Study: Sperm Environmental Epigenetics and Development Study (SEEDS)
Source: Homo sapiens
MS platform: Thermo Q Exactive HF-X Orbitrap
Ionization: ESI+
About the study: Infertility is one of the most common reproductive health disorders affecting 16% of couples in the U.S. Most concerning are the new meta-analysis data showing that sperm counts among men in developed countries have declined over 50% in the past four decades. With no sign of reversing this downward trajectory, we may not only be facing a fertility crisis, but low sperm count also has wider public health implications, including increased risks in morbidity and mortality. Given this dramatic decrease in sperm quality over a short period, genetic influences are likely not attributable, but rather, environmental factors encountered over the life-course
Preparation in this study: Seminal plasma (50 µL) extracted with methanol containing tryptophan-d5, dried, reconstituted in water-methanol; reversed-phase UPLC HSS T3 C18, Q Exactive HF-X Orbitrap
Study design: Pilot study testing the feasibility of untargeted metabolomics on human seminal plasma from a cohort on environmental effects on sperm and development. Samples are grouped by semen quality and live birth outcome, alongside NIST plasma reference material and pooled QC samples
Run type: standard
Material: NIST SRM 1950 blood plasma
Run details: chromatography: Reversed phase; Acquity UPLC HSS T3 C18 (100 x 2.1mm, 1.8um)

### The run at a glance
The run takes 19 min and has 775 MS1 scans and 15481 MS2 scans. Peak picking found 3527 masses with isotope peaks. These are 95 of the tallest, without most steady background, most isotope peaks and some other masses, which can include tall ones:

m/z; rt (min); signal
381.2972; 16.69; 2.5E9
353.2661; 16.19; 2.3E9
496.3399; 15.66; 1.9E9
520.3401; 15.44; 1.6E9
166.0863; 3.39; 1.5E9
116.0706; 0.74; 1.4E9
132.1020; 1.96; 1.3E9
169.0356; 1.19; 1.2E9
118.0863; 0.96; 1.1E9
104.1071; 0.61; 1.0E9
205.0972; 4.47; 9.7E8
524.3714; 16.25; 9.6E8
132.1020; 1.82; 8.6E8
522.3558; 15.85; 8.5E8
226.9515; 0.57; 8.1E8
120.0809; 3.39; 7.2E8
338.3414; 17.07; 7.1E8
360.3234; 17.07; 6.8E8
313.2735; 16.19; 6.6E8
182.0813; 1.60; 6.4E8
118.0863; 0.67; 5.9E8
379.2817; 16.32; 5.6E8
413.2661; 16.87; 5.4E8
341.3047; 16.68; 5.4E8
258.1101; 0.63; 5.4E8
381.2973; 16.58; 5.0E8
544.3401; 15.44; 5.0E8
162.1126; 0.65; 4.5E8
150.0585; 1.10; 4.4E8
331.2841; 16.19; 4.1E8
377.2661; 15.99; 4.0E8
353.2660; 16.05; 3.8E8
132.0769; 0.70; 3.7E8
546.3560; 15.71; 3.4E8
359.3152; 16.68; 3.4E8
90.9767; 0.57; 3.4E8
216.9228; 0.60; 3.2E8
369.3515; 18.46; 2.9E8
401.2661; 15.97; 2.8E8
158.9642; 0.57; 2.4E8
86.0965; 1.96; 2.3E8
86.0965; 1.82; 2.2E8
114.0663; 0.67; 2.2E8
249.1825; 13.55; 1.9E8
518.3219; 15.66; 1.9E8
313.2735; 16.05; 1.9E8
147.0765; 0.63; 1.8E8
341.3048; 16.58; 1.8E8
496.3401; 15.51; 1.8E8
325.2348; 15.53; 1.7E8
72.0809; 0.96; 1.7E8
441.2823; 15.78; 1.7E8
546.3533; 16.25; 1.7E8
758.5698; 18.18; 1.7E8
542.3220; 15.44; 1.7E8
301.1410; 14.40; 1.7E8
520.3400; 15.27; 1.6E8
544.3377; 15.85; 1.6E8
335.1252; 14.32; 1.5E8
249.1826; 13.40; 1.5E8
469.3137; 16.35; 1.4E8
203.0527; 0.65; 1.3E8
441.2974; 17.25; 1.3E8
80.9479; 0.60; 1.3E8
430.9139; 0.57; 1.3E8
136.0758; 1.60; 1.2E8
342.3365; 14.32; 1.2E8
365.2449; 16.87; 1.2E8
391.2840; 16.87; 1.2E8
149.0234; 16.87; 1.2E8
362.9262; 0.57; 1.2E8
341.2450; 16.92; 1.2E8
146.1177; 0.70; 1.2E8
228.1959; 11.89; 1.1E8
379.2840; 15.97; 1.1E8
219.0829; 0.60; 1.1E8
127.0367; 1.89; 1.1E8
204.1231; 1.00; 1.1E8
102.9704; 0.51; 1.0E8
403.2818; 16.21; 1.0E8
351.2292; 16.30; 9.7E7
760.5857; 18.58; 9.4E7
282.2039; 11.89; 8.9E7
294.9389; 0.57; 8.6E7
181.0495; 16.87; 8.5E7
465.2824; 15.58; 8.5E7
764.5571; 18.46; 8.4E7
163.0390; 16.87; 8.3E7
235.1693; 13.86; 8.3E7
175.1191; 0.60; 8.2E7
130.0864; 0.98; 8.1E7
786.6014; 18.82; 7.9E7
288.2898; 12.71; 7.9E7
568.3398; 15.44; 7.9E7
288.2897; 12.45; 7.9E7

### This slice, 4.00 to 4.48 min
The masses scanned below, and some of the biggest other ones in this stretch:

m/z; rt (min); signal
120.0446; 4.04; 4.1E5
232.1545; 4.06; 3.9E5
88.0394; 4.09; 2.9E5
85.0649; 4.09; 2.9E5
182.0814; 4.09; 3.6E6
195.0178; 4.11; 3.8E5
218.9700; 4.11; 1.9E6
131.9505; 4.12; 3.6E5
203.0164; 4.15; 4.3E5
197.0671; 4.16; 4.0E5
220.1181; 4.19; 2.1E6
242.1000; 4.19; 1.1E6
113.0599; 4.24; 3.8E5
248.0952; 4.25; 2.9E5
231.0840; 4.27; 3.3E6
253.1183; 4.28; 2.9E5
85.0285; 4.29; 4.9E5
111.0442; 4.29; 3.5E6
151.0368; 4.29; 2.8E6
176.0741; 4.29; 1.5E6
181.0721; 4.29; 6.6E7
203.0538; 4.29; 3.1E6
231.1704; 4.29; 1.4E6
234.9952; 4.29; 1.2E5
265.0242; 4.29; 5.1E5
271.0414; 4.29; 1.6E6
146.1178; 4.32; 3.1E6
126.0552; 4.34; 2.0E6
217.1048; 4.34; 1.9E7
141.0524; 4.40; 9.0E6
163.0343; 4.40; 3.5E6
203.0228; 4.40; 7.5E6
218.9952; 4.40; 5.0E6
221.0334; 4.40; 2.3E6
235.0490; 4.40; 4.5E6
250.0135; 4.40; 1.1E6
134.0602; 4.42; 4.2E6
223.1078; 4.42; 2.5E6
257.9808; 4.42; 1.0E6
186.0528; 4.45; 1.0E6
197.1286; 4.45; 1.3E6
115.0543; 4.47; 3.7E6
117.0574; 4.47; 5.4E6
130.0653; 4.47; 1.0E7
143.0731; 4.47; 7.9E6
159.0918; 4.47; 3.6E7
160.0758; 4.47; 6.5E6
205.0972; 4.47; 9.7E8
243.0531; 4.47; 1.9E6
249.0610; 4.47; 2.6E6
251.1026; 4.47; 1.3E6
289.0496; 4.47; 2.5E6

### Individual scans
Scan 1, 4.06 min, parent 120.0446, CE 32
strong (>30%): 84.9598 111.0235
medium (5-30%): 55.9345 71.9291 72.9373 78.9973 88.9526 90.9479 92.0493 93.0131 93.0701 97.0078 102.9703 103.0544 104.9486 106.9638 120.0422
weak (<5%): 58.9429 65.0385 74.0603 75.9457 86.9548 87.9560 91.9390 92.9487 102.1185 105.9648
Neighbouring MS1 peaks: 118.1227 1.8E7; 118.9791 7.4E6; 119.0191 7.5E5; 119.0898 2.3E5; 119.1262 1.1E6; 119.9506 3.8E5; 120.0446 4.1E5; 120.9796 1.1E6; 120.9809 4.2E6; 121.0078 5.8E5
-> The ion is C7H6NO+. May be an in-source fragment. Much of the strong signal is not assigned to this ion. The spectrum may be mixed.

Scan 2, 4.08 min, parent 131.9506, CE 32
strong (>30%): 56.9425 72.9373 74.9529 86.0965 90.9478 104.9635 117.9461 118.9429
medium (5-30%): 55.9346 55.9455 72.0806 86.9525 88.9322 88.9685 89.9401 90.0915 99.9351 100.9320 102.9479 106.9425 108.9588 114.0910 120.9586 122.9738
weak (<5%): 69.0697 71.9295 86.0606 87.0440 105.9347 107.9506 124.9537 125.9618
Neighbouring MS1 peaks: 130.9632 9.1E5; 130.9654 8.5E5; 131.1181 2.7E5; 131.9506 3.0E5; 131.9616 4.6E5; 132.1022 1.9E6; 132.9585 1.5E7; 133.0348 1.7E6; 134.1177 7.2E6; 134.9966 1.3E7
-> Likely inorganic or metal-containing ion. The spectrum may be mixed.

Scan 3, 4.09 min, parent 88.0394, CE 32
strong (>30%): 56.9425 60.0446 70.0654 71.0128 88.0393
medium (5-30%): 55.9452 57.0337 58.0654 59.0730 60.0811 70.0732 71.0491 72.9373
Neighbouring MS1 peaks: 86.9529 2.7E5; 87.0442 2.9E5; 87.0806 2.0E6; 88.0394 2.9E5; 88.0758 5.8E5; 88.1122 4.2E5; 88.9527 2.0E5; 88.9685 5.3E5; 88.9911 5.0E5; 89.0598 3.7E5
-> C3H6NO2+; most likely C3H5NO2 as [M+H]+. No structure assigned. The spectrum may be mixed.

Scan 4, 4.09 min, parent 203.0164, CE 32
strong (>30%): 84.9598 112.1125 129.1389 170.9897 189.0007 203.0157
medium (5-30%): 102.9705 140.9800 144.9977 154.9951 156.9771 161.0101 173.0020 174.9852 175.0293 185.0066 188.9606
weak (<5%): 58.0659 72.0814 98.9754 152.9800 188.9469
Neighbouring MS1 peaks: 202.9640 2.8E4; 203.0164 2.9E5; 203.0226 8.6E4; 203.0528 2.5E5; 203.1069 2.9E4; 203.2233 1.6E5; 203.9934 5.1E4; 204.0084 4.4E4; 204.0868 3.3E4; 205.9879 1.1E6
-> The ion is C5H8NaO7+.
Annotated peaks: 140.9800 C3H2NaO5+ loss of C2H6O2 | 154.9951 C4H4NaO5+ loss of CH4O2 | 170.9897 C4H4NaO6+ loss of CH4O | 185.0066 C5H6NaO6+ loss of H2O | 189.0007 C4H6NaO7+ loss of CH2 | 203.0157 precursor

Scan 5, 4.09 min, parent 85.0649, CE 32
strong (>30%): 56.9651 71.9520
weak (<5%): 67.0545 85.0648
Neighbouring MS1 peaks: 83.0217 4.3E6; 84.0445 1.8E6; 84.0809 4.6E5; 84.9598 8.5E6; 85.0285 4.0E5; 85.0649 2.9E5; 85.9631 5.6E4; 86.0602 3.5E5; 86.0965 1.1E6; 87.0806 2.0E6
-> Tentative composition C5H9O+. This spectrum alone may not be enough to confirm it. The spectrum may be mixed.

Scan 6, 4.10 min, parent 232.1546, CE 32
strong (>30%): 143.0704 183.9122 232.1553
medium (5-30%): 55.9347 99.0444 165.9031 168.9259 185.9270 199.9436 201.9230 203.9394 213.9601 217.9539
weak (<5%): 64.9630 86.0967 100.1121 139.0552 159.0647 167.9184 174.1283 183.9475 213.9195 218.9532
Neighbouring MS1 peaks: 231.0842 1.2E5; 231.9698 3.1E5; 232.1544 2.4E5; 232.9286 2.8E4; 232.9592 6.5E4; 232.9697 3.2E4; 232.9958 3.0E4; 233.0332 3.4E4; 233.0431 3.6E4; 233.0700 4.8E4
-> Tentative composition C11H22NO4+. Much of the strong signal is not assigned to this ion. The spectrum may be mixed.

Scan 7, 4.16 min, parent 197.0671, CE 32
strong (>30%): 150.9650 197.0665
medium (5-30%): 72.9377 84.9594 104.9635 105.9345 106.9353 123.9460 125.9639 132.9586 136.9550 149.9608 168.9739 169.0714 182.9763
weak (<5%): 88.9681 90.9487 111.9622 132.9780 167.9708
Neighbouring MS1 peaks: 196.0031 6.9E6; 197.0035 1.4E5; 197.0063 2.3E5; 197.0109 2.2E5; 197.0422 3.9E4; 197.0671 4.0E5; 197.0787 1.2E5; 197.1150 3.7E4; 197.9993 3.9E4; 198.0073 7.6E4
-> The ion is C7H9N4O3+. This scan alone may not settle the call. Much of the strong signal is not assigned to this ion. The spectrum may be mixed.

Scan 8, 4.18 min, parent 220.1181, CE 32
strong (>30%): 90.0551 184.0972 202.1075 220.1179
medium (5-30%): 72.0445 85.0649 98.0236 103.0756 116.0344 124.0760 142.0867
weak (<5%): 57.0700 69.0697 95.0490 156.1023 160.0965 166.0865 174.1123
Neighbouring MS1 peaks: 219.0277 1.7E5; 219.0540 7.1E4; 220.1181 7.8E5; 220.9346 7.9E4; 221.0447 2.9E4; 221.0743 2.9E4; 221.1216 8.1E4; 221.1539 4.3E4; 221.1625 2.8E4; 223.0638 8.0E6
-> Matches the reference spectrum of pantothenic acid. Formula C9H17NO5, ion [M+H]+, structure CC(C)(CO)C(O)C(=O)NCCC(=O)O. Compound class: Organic oxygen compounds > Organooxygen compounds.
Annotated peaks: 57.0700 C4H9+ | 69.0697 C5H9+ | 72.0445 C3H6NO+ | 85.0649 C5H9O+ | 90.0551 C3H8NO2+ | 95.0490 C6H7O+ | 98.0236 C4H4NO2+ | 103.0756 C5H11O2+ (piece *C(O)C(C)(C)CO) | 116.0344 C4H6NO3+ (piece *C(=O)NCCC(=O)O) | 124.0760 C7H10NO+ | 142.0867 C7H12NO2+ loss of C2H6O3 | 156.1023 C8H14NO2+ loss of CH2O2 + H2O | 160.0965 C7H14NO3+ (piece *CNC(=O)C(O)C(C)(C)CO) | 166.0865 C9H12NO2+ loss of 3 H2O | 174.1123 C8H16NO3+ loss of CH2O2 | 184.0972 C9H14NO3+ loss of 2 H2O | 202.1075 C9H16NO4+ loss of H2O | 220.1179 precursor

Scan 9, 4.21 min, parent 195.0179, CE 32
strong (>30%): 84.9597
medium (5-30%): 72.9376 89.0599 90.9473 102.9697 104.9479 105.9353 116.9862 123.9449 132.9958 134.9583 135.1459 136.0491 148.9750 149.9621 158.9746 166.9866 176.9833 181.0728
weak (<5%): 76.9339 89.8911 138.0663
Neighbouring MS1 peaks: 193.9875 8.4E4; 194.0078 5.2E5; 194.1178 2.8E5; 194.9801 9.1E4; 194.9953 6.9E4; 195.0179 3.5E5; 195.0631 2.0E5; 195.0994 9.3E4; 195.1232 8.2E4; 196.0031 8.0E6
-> Likely inorganic or metal-containing ion. The spectrum may be mixed.

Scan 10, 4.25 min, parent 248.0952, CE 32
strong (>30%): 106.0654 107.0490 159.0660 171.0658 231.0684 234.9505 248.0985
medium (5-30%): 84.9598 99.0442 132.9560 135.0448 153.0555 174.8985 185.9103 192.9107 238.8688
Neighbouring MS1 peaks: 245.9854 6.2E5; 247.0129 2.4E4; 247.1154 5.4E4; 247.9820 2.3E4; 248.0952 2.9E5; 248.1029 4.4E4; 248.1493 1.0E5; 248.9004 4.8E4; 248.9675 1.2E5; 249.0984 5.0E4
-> Mass differences fit NH3 to 231.0684. Small ions: 106.0654 C7H8N+, 99.0442 C5H7O2+.

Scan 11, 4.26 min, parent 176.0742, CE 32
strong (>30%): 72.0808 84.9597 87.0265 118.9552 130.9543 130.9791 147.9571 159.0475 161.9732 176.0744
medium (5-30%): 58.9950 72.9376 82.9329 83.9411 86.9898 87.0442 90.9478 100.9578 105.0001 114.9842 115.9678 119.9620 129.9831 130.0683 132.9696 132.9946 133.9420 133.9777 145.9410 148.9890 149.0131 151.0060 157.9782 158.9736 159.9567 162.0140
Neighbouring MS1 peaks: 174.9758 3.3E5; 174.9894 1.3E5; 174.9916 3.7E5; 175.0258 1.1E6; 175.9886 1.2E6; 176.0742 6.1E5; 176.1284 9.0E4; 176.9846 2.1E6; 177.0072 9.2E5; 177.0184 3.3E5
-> The ion is C7H14NO2S+. This scan alone may not settle the call. Much of the strong signal is not assigned to this ion. The spectrum may be mixed.

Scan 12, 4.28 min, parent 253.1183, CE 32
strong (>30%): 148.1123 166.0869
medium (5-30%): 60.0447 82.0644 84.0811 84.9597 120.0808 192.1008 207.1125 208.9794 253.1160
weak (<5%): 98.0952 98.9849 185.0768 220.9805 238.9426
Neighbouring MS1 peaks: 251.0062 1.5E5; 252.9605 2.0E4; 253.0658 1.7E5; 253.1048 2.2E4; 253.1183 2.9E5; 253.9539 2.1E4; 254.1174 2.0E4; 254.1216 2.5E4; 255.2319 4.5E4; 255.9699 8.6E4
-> The ion is C12H17N2O4+.
Annotated peaks: 60.0447 C2H6NO+ | 82.0644 C5H8N+ | 84.0811 C5H10N+ | 120.0808 C8H10N+ | 148.1123 C10H14N+ | 166.0869 C9H12NO2+ loss of C3H5NO2 | 207.1125 C11H15N2O2+ loss of CH2O2 | 253.1160 precursor

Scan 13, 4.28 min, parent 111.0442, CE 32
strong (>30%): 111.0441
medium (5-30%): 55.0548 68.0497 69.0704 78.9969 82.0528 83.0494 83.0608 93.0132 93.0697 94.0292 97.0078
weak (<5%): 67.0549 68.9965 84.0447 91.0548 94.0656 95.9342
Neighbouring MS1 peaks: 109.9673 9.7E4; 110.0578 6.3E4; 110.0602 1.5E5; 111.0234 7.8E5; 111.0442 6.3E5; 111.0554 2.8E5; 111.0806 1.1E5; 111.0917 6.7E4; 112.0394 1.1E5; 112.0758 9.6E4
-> Tentative composition C6H7O2+. Another ion of the same compound would help confirm this. The spectrum may be mixed.

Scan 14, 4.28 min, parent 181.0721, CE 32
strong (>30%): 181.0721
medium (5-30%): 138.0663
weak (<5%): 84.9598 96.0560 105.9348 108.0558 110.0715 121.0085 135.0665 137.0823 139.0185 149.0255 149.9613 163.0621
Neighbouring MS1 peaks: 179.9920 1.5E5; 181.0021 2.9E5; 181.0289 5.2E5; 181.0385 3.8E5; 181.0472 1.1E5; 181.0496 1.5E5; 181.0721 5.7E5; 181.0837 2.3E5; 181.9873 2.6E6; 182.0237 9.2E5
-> Putatively Theobromine (C7H8N4O2, [M+H]+): n1(C)cnc2c1c(=O)[nH]c(=O)n2C. Class: Imidazopyrimidines.
Annotated peaks: 96.0560 C4H6N3+ loss of C3H3NO2 | 108.0558 C5H6N3+ loss of C2H3NO2 | 110.0715 C5H8N3+ loss of C2HNO2 | 135.0665 C6H7N4+ loss of CH2O2 | 137.0823 C6H9N4+ loss of CO2 | 138.0663 C6H8N3O+ loss of HNCO | 163.0621 C7H7N4O+ loss of H2O | 181.0721 precursor

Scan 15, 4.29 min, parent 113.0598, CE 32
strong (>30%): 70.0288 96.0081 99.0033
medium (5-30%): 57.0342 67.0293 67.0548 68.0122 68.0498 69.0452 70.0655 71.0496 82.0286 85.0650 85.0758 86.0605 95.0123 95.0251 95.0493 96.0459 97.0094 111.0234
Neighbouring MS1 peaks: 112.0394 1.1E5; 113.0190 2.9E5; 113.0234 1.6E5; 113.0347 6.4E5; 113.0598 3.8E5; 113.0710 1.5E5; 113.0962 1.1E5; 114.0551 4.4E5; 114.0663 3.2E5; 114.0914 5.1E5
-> C6H9O2+; most likely C6H8O2 as [M+H]+. No structure assigned. The spectrum may be mixed.

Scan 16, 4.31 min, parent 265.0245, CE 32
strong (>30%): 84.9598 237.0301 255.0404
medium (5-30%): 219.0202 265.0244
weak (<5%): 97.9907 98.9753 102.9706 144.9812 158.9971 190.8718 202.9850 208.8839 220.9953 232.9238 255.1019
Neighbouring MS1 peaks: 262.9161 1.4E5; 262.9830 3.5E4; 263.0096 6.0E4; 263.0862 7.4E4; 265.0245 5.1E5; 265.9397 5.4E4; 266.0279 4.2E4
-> Mass differences fit CO to 237.0301, CH2O2 to 219.0202.

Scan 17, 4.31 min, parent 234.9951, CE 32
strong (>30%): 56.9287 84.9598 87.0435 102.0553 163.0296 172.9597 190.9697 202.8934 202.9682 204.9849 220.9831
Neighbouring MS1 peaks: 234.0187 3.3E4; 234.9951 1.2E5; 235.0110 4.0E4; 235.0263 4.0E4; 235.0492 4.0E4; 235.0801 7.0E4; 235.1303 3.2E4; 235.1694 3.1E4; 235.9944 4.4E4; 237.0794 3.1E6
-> Likely inorganic or metal-containing ion. The spectrum may be mixed.

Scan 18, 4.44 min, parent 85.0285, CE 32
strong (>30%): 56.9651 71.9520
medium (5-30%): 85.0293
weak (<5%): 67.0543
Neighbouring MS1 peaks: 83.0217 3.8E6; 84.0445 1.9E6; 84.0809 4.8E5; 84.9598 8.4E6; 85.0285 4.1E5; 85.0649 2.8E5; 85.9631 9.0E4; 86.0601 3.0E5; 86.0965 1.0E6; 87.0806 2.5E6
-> Tentative composition C4H5O2+. Another ion of the same compound would help confirm this. The spectrum may be mixed.

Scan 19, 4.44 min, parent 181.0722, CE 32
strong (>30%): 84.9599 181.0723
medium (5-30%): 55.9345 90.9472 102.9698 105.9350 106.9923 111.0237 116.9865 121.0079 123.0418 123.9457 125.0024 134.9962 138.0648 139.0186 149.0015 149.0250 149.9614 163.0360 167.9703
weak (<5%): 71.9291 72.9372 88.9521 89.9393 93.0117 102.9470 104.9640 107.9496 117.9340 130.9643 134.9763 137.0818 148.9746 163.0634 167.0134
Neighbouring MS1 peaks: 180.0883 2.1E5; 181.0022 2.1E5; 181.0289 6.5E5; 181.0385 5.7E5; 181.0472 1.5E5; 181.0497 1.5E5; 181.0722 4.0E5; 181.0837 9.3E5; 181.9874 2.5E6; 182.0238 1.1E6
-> C7H9N4O2+; most likely C7H8N4O2 as [M+H]+. No structure assigned. Much of the strong signal is not assigned to this ion. The spectrum may be mixed.

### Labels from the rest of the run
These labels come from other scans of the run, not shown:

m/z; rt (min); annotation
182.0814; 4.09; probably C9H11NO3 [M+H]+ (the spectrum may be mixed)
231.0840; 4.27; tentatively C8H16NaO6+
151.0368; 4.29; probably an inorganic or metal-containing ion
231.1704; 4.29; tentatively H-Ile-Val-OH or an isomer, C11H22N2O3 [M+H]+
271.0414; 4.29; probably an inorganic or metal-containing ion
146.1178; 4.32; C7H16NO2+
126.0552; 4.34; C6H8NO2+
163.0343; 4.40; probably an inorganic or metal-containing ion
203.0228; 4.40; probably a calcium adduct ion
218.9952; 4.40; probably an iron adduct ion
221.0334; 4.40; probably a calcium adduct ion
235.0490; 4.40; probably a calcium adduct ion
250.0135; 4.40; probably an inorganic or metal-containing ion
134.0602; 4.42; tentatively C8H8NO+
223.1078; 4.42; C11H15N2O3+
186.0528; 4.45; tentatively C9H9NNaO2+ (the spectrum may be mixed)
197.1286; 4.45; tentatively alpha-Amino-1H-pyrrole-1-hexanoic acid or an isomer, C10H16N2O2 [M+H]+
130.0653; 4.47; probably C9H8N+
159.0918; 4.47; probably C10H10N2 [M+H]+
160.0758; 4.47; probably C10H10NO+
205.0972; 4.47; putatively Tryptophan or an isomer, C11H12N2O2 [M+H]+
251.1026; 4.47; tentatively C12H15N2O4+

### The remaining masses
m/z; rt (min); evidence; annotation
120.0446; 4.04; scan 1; probably C7H6NO+ (the spectrum may be mixed)
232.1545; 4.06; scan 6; tentatively C11H22NO4+ (the spectrum may be mixed)
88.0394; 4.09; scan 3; probably C3H5NO2 [M+H]+ (the spectrum may be mixed)
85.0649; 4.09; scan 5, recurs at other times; tentatively C5H9O+ (the spectrum may be mixed) (perhaps background, or a peak's tail)
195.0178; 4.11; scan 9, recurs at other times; probably an inorganic or metal-containing ion (perhaps background, or a peak's tail)
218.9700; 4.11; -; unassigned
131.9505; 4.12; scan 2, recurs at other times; probably an inorganic or metal-containing ion (perhaps background, or a peak's tail)
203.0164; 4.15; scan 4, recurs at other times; C5H8NaO7+ (perhaps background, or a peak's tail)
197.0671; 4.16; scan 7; probably C7H9N4O3+ (the spectrum may be mixed)
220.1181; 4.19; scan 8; putatively pantothenic acid, C9H17NO5 [M+H]+
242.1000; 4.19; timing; probably [M+Na]+ of the molecule that gives 220.1181 (putatively pantothenic acid)
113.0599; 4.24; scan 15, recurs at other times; probably C6H8O2 [M+H]+ (the spectrum may be mixed) (perhaps background, or a peak's tail)
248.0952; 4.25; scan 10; unassigned
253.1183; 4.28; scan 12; C12H17N2O4+
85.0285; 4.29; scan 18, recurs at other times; tentatively C4H5O2+ (the spectrum may be mixed) (perhaps background, or a peak's tail)
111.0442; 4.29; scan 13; tentatively C6H7O2+ (the spectrum may be mixed)
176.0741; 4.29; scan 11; probably C7H14NO2S+ (the spectrum may be mixed)
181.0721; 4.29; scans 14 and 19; putatively Theobromine, C7H8N4O2 [M+H]+
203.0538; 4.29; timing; probably [M+Na]+ of the molecule that gives 181.0721 (putatively Theobromine)
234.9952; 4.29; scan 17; probably an inorganic or metal-containing ion
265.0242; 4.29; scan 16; unassigned
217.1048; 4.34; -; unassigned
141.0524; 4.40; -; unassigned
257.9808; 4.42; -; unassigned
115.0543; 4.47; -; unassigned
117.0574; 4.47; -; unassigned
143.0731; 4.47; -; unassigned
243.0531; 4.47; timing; probably [M+K]+ of the molecule that gives 205.0972 (putatively Tryptophan or an isomer)
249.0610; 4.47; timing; probably [M+2Na-H]+ of the molecule that gives 205.0972 (putatively Tryptophan or an isomer)
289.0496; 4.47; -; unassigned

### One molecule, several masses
- At 4.19 min, 2 masses probably come from one molecule, putatively pantothenic acid (C9H17NO5): 220.1181 [M+H]+ and 242.1000 [M+Na]+.
- At 4.29 min, 2 masses probably come from one molecule, putatively Theobromine (C7H8N4O2): 181.0721 [M+H]+ and 203.0538 [M+Na]+.
- At 4.47 min, 3 masses probably come from one molecule, putatively Tryptophan or an isomer (C11H12N2O2): 205.0972 [M+H]+, 243.0531 [M+K]+ and 249.0610 [M+2Na-H]+.